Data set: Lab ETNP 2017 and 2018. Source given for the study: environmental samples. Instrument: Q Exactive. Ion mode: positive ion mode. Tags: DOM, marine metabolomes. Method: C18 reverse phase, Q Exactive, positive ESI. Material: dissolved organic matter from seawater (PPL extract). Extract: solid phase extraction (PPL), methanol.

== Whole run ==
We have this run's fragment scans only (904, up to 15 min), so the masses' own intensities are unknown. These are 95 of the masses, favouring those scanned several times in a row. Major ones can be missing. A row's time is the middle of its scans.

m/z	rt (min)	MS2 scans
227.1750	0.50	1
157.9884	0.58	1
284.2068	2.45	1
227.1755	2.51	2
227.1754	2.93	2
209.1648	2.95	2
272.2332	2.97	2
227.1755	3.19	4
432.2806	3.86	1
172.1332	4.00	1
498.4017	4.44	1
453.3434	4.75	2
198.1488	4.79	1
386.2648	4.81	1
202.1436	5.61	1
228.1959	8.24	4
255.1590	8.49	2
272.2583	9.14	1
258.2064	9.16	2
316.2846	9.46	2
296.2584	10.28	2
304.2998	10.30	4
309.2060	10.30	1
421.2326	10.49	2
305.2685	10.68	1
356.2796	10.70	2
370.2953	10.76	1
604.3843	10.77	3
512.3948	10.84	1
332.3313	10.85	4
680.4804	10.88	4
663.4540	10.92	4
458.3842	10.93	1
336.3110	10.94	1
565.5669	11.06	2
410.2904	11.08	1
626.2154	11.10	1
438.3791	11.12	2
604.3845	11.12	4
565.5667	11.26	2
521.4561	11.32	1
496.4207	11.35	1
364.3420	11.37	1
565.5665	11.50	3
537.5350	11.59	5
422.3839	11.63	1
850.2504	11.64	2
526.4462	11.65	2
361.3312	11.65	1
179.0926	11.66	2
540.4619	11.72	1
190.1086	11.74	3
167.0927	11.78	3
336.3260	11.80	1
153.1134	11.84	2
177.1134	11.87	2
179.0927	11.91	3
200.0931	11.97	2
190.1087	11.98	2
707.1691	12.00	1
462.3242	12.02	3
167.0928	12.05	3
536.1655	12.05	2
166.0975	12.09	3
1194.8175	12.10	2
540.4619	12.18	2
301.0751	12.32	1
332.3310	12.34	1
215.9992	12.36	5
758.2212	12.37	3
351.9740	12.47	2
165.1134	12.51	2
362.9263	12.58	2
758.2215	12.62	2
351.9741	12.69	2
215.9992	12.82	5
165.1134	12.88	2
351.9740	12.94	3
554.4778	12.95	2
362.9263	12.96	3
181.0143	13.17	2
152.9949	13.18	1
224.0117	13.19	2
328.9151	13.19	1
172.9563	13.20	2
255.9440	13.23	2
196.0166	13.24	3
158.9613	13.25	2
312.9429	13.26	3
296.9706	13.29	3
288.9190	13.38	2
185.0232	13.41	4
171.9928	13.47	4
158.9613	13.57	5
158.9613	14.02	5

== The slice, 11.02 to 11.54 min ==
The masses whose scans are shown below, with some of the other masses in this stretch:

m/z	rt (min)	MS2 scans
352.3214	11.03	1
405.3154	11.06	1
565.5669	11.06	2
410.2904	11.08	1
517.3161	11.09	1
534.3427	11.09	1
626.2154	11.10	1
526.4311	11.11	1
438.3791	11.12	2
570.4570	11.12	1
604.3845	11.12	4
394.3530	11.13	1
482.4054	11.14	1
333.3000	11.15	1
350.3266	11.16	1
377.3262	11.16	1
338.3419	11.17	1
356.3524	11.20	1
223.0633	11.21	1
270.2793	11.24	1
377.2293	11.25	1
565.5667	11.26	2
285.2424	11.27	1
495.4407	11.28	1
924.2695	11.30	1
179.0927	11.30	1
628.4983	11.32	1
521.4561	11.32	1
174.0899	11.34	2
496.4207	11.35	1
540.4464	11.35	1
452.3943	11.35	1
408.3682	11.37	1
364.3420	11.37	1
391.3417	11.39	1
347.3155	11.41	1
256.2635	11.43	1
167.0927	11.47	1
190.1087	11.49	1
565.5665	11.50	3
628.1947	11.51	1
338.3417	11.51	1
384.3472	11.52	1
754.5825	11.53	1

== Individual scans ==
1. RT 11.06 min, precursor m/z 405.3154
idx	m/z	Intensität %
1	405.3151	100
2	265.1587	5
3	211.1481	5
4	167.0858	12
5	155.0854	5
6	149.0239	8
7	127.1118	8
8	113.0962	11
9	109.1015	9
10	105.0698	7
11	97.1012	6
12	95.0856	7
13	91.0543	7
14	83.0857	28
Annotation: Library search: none. Candidate ion formulas, none certain: C29H41O+ 0.88. If C29H41O+: peaks explained: 265.1587 C19H21O+, 211.1481 C16H19+, 167.0858 C13H11+, 155.0854 C12H11+, 127.1118 C8H15O+, 113.0962 C7H13O+, 109.1015 C8H13+, 105.0698 C8H9+, 97.1012 C7H13+, 95.0856 C7H11+, 91.0543 C7H7+, 83.0857 C6H11+.

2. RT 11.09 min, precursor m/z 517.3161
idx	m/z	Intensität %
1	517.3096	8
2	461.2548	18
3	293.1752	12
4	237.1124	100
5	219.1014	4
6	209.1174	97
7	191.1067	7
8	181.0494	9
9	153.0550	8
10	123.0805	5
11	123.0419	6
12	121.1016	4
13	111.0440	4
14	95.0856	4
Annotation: C30H45O7+; most likely C30H44O7 as [M+H]+. No structure assigned. Confidence 0.71.
Peak formulas, by exact mass:
461.2548 C26H37O7+
293.1752 C17H25O4+
237.1124 C13H17O4+
219.1014 C13H15O3+
209.1174 C12H17O3+
191.1067 C12H15O2+
181.0494 C9H9O4+
153.0550 C8H9O3+
123.0805 C8H11O+

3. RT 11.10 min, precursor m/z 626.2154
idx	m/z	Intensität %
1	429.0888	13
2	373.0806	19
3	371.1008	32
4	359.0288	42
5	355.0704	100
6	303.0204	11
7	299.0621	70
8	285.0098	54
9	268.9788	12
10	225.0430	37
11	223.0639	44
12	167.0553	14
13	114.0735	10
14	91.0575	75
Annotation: Reads as siloxane background ion. Confidence 0.95.

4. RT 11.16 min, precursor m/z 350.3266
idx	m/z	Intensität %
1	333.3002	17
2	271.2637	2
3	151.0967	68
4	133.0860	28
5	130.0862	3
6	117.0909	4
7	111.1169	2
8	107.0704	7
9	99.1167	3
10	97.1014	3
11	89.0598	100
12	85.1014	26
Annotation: [M+NH4]+ of C19H40O4; a weak lead is 2-[2-(2-tridecoxyethoxy)ethoxy]ethanol, CCCCCCCCCCCCCOCCOCCOCCO or something close to it. Confidence 0.55.
Peak formulas, by exact mass:
333.3002 C19H41O4+
151.0967 C6H15O4+
117.0909 C6H13O2+
107.0704 C4H11O3+
85.1014 C6H13+

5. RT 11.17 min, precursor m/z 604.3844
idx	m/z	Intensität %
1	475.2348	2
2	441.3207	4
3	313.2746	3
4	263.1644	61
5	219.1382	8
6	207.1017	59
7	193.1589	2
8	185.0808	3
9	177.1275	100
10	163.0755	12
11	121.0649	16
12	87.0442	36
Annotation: [M+NH4]+ of C34H50O8, probably Cc1cc(CCC(=O)OCCOCCOCCOC(=O)CCc2cc(C)c(O)c(C(C)(C)C)c2)cc(C(C)(C)C)c1O. Confidence 0.84.
Chance of each structure for C34H50O8 [M+NH4]+:
Cc1cc(CCC(=O)OCCOCCOCCOC(=O)CCc2cc(C)c(O)c(C(C)(C)C)c2)cc(C(C)(C)C)c1O, p=84%
something else, p=16%
Peak formulas, by exact mass:
263.1644 C16H23O3+
219.1382 C14H19O2+
207.1017 C12H15O3+
177.1275 C12H17O+
163.0755 C10H11O2+
121.0649 C8H9O+
87.0442 C4H7O2+

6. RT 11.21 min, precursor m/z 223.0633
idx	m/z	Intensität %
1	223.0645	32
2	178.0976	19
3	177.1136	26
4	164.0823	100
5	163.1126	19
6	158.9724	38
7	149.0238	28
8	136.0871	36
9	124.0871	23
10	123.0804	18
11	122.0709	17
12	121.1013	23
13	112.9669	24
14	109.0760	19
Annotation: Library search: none. No formula scored well. Low-mass fragments fit 136.0871 C7H10N3+, 124.0871 C6H10N3+, 122.0709 C6H8N3+, 109.0760 C6H9N2+.

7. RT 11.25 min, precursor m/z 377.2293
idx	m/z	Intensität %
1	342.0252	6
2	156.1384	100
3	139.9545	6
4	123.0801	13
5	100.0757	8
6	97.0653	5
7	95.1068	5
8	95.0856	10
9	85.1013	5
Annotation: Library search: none. No formula scored well. Low-mass fragments fit 156.1384 C9H18NO+, 123.0801 C8H11O+, 100.0757 C5H10NO+, 97.0653 C6H9O+, 95.0856 C7H11+, 85.1013 C6H13+.

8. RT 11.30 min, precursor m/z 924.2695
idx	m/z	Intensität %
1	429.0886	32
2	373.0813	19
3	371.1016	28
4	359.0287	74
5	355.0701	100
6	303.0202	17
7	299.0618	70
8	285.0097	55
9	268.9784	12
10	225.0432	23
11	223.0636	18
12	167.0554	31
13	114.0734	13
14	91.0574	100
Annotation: Reads as siloxane background ion. Confidence 0.95.

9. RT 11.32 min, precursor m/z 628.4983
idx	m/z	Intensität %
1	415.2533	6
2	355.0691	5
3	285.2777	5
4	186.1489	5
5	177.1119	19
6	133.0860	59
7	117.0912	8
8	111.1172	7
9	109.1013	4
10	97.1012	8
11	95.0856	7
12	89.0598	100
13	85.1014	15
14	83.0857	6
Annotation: [M+NH4]+ of C32H66O10; a weak lead is CCCCCCCCCCCCCCOCCOCCOCCOCCOCCOCCOCCOCCOCCO or something close to it. Confidence 0.62.
Peak formulas, by exact mass:
415.2533 C18H39O10+
186.1489 C10H20NO2+
177.1119 C8H17O4+
133.0860 C6H13O3+
117.0912 C6H13O2+
111.1172 C8H15+
109.1013 C8H13+
97.1012 C7H13+
95.0856 C7H11+
89.0598 C4H9O2+
85.1014 C6H13+
83.0857 C6H11+

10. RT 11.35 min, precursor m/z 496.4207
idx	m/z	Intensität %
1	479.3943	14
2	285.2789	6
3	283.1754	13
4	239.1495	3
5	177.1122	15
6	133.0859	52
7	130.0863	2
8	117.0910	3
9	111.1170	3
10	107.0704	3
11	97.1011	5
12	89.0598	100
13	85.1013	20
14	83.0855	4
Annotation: [M+NH4]+ of C26H54O7; a weak lead is 3,6,9,12,15,18-Hexaoxadotriacontan-1-ol, CCCCCCCCCCCCCCOCCOCCOCCOCCOCCOCCO or something close to it. Confidence 0.59. Class: Organooxygen compounds.
Peak formulas, by exact mass:
479.3943 C26H55O7+
283.1754 C12H27O7+
97.1011 C7H13+
85.1013 C6H13+
83.0855 C6H11+

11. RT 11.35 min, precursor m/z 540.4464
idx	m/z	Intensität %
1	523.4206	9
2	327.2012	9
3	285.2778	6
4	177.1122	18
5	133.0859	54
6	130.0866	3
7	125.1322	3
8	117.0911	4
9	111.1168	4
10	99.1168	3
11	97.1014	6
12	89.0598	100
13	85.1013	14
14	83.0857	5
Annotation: [M+NH4]+ of C28H58O8; a weak lead is CCCCCCCCCCCCCCOCCOCCOCCOCCOCCOCCOCCO or something close to it. Confidence 0.51. Class: Organooxygen compounds.
Peak formulas, by exact mass:
523.4206 C28H59O8+
327.2012 C14H31O8+
117.0911 C6H13O2+
111.1168 C8H15+
97.1014 C7H13+
85.1013 C6H13+
83.0857 C6H11+

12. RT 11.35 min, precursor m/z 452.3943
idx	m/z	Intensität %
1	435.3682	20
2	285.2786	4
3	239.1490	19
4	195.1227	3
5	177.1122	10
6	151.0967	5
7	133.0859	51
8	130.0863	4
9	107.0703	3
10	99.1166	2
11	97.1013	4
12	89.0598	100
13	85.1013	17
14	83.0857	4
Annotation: [M+NH4]+ of C24H50O6; probably CCCCCCCCCCCCCCOCCOCCOCCOCCOCCO or a near isomer. Confidence 0.73. Class: Organooxygen compounds.
Peak formulas, by exact mass:
435.3682 C24H51O6+
239.1490 C10H23O6+
151.0967 C6H15O4+
97.1013 C7H13+
85.1013 C6H13+

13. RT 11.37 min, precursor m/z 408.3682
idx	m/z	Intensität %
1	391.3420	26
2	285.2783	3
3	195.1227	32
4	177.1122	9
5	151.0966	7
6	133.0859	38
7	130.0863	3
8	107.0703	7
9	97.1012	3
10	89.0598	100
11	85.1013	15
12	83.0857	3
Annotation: [M+NH4]+ of C22H46O5; a weak lead is 2-[2-[2-(2-tetradecoxyethoxy)ethoxy]ethoxy]ethanol, CCCCCCCCCCCCCCOCCOCCOCCOCCO or something close to it. Confidence 0.69. Class: Organooxygen compounds.
Peak formulas, by exact mass:
391.3420 C22H47O5+
195.1227 C8H19O5+
151.0966 C6H15O4+
107.0703 C4H11O3+
85.1013 C6H13+

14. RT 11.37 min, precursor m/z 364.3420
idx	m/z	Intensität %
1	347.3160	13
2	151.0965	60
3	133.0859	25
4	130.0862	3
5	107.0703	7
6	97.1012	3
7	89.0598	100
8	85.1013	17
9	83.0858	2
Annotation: [M+NH4]+ of C20H42O4; a weak lead is 2-[2-(2-tetradecoxyethoxy)ethoxy]ethanol, CCCCCCCCCCCCCCOCCOCCOCCO or something close to it. Confidence 0.61. Class: Organooxygen compounds.
Peak formulas, by exact mass:
347.3160 C20H43O4+
151.0965 C6H15O4+
107.0703 C4H11O3+
85.1013 C6H13+

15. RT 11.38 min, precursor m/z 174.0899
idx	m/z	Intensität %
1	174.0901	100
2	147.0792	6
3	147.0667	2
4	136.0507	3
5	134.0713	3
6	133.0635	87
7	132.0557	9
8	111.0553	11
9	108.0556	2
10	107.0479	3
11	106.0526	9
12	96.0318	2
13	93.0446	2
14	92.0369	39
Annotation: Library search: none. No formula scored well. Low-mass fragments fit 132.0557 C7H6N3+.

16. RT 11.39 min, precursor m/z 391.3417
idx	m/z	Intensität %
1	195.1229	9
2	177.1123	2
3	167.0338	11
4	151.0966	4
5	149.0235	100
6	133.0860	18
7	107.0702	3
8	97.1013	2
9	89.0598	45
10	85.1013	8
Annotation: Elutes with scan 13, and the two masses fit one molecule, C22H46O5, as [M+NH4]+ there and [M+H]+ here. That would make the ion C22H47O5+.

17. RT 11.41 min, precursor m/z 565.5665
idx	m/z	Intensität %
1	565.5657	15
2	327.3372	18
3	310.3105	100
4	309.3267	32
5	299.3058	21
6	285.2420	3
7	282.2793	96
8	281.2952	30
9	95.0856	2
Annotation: [M+H]+ of C36H72N2O2; probably N-[2-(hexadecanoylamino)ethyl]octadecanamide, CCCCCCCCCCCCCCCCCC(=O)NCCNC(=O)CCCCCCCCCCCCCCC or a near isomer. Confidence 0.73. Class: Fatty Acyls.
Peak formulas, by exact mass:
565.5657 C36H73N2O2+ (precursor)
327.3372 C20H43N2O+
310.3105 C20H40NO+
309.3267 C20H41N2+
299.3058 C18H39N2O+
282.2793 C18H36NO+
281.2952 C18H37N2+

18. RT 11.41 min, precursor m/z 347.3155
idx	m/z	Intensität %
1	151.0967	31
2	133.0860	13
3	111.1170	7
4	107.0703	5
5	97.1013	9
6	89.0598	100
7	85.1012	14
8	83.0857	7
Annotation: Elutes with scan 14, and the two masses fit one molecule, C20H42O4, as [M+NH4]+ there and [M+H]+ here. [M+H]+ of C20H42O4; probably 2-[2-(2-tetradecoxyethoxy)ethoxy]ethanol, CCCCCCCCCCCCCCOCCOCCOCCO or a near isomer. Confidence 0.72.
Peak formulas, by exact mass:
151.0967 C6H15O4+
111.1170 C8H15+
107.0703 C4H11O3+
97.1013 C7H13+
85.1012 C6H13+
83.0857 C6H11+

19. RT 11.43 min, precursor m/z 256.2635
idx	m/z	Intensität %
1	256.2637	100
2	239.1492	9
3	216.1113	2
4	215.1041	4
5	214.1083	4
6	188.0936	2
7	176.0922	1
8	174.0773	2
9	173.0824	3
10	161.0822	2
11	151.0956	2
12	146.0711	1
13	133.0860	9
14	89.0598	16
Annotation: Ion formula probably C16H34NO+. This scan alone may not settle the call.

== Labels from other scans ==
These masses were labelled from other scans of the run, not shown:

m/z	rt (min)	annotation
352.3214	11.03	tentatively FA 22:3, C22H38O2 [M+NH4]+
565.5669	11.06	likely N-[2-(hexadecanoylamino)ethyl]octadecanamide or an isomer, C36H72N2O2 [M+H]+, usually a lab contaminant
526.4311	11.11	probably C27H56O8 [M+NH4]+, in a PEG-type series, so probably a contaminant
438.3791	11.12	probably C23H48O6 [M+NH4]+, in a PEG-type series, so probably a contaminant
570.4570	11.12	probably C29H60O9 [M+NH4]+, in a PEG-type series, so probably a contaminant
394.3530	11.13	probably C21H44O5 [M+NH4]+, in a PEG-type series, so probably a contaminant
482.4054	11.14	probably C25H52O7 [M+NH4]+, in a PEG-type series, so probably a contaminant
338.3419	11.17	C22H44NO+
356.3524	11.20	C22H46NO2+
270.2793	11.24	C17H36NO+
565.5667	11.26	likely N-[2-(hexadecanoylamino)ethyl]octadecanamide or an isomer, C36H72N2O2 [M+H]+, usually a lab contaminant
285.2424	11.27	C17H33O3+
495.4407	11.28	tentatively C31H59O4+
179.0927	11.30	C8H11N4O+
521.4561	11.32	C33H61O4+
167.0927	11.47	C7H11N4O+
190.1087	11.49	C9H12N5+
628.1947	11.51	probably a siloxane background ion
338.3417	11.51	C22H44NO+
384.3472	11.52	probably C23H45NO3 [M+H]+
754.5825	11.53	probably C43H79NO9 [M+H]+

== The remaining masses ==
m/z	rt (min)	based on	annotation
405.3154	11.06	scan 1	unknown
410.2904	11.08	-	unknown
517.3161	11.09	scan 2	probably C30H44O7 [M+H]+
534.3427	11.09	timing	probably [M+NH4]+ of the molecule that gives 517.3161 (C30H44O7)
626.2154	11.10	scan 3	probably a siloxane background ion
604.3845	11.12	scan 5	likely Cc1cc(CCC(=O)OCCOCCOCCOC(=O)CCc2cc(C)c(O)c(C(C)(C)C)c2)cc(C(C)(C)C)c1O, C34H50O8 [M+NH4]+, usually a lab contaminant
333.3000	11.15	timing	probably [M+H]+ of the molecule that gives 350.3266 (tentatively 2-[2-(2-tridecoxyethoxy)ethoxy]ethanol or an isomer), usually a lab contaminant
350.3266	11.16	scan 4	tentatively 2-[2-(2-tridecoxyethoxy)ethoxy]ethanol or an isomer, C19H40O4 [M+NH4]+, usually a lab contaminant
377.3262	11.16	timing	probably [M+H]+ of the molecule that gives 394.3530 (C21H44O5), in a PEG-type series, so probably a contaminant
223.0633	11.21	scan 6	unknown
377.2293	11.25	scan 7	unknown
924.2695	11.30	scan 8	probably a siloxane background ion
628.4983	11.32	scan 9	tentatively CCCCCCCCCCCCCCOCCOCCOCCOCCOCCOCCOCCOCCOCCO or an isomer, C32H66O10 [M+NH4]+, usually a lab contaminant
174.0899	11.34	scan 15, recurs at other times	unknown (perhaps background, or a peak's tail)
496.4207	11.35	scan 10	tentatively 3,6,9,12,15,18-Hexaoxadotriacontan-1-ol or an isomer, C26H54O7 [M+NH4]+, usually a lab contaminant
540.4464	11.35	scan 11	tentatively CCCCCCCCCCCCCCOCCOCCOCCOCCOCCOCCOCCO or an isomer, C28H58O8 [M+NH4]+, usually a lab contaminant
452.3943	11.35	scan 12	likely CCCCCCCCCCCCCCOCCOCCOCCOCCOCCO or an isomer, C24H50O6 [M+NH4]+, usually a lab contaminant
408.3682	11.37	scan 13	tentatively 2-[2-[2-(2-tetradecoxyethoxy)ethoxy]ethoxy]ethanol or an isomer, C22H46O5 [M+NH4]+, usually a lab contaminant
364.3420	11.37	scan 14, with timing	probably [M+NH4]+ of the molecule that gives 347.3155 (likely 2-[2-(2-tetradecoxyethoxy)ethoxy]ethanol or an isomer), usually a lab contaminant
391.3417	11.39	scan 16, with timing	probably [M+H]+ of the molecule that gives 408.3682 (C22H46O5), usually a lab contaminant
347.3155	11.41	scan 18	likely 2-[2-(2-tetradecoxyethoxy)ethoxy]ethanol or an isomer, C20H42O4 [M+H]+, usually a lab contaminant
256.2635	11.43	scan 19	tentatively C16H34NO+
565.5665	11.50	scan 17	likely N-[2-(hexadecanoylamino)ethyl]octadecanamide or an isomer, C36H72N2O2 [M+H]+, usually a lab contaminant

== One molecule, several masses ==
- At 11.09 min, 2 masses probably come from one molecule, C30H44O7: 517.3161 [M+H]+ and 534.3427 [M+NH4]+.
- At 11.13 min, 2 masses probably come from one molecule, C21H44O5, in a PEG-type series, so probably a contaminant: 394.3530 [M+NH4]+ and 377.3262 [M+H]+.
- At 11.16 min, 2 masses probably come from one molecule, tentatively 2-[2-(2-tridecoxyethoxy)ethoxy]ethanol or an isomer (C19H40O4), usually a lab contaminant: 350.3266 [M+NH4]+ and 333.3000 [M+H]+.
- At 11.37 min, 2 masses probably come from one molecule, tentatively 2-[2-[2-(2-tetradecoxyethoxy)ethoxy]ethoxy]ethanol or an isomer (C22H46O5), usually a lab contaminant: 408.3682 [M+NH4]+ and 391.3417 [M+H]+.
- At 11.41 min, 2 masses probably come from one molecule, likely 2-[2-(2-tetradecoxyethoxy)ethoxy]ethanol or an isomer (C20H42O4), usually a lab contaminant: 347.3155 [M+H]+ and 364.3420 [M+NH4]+.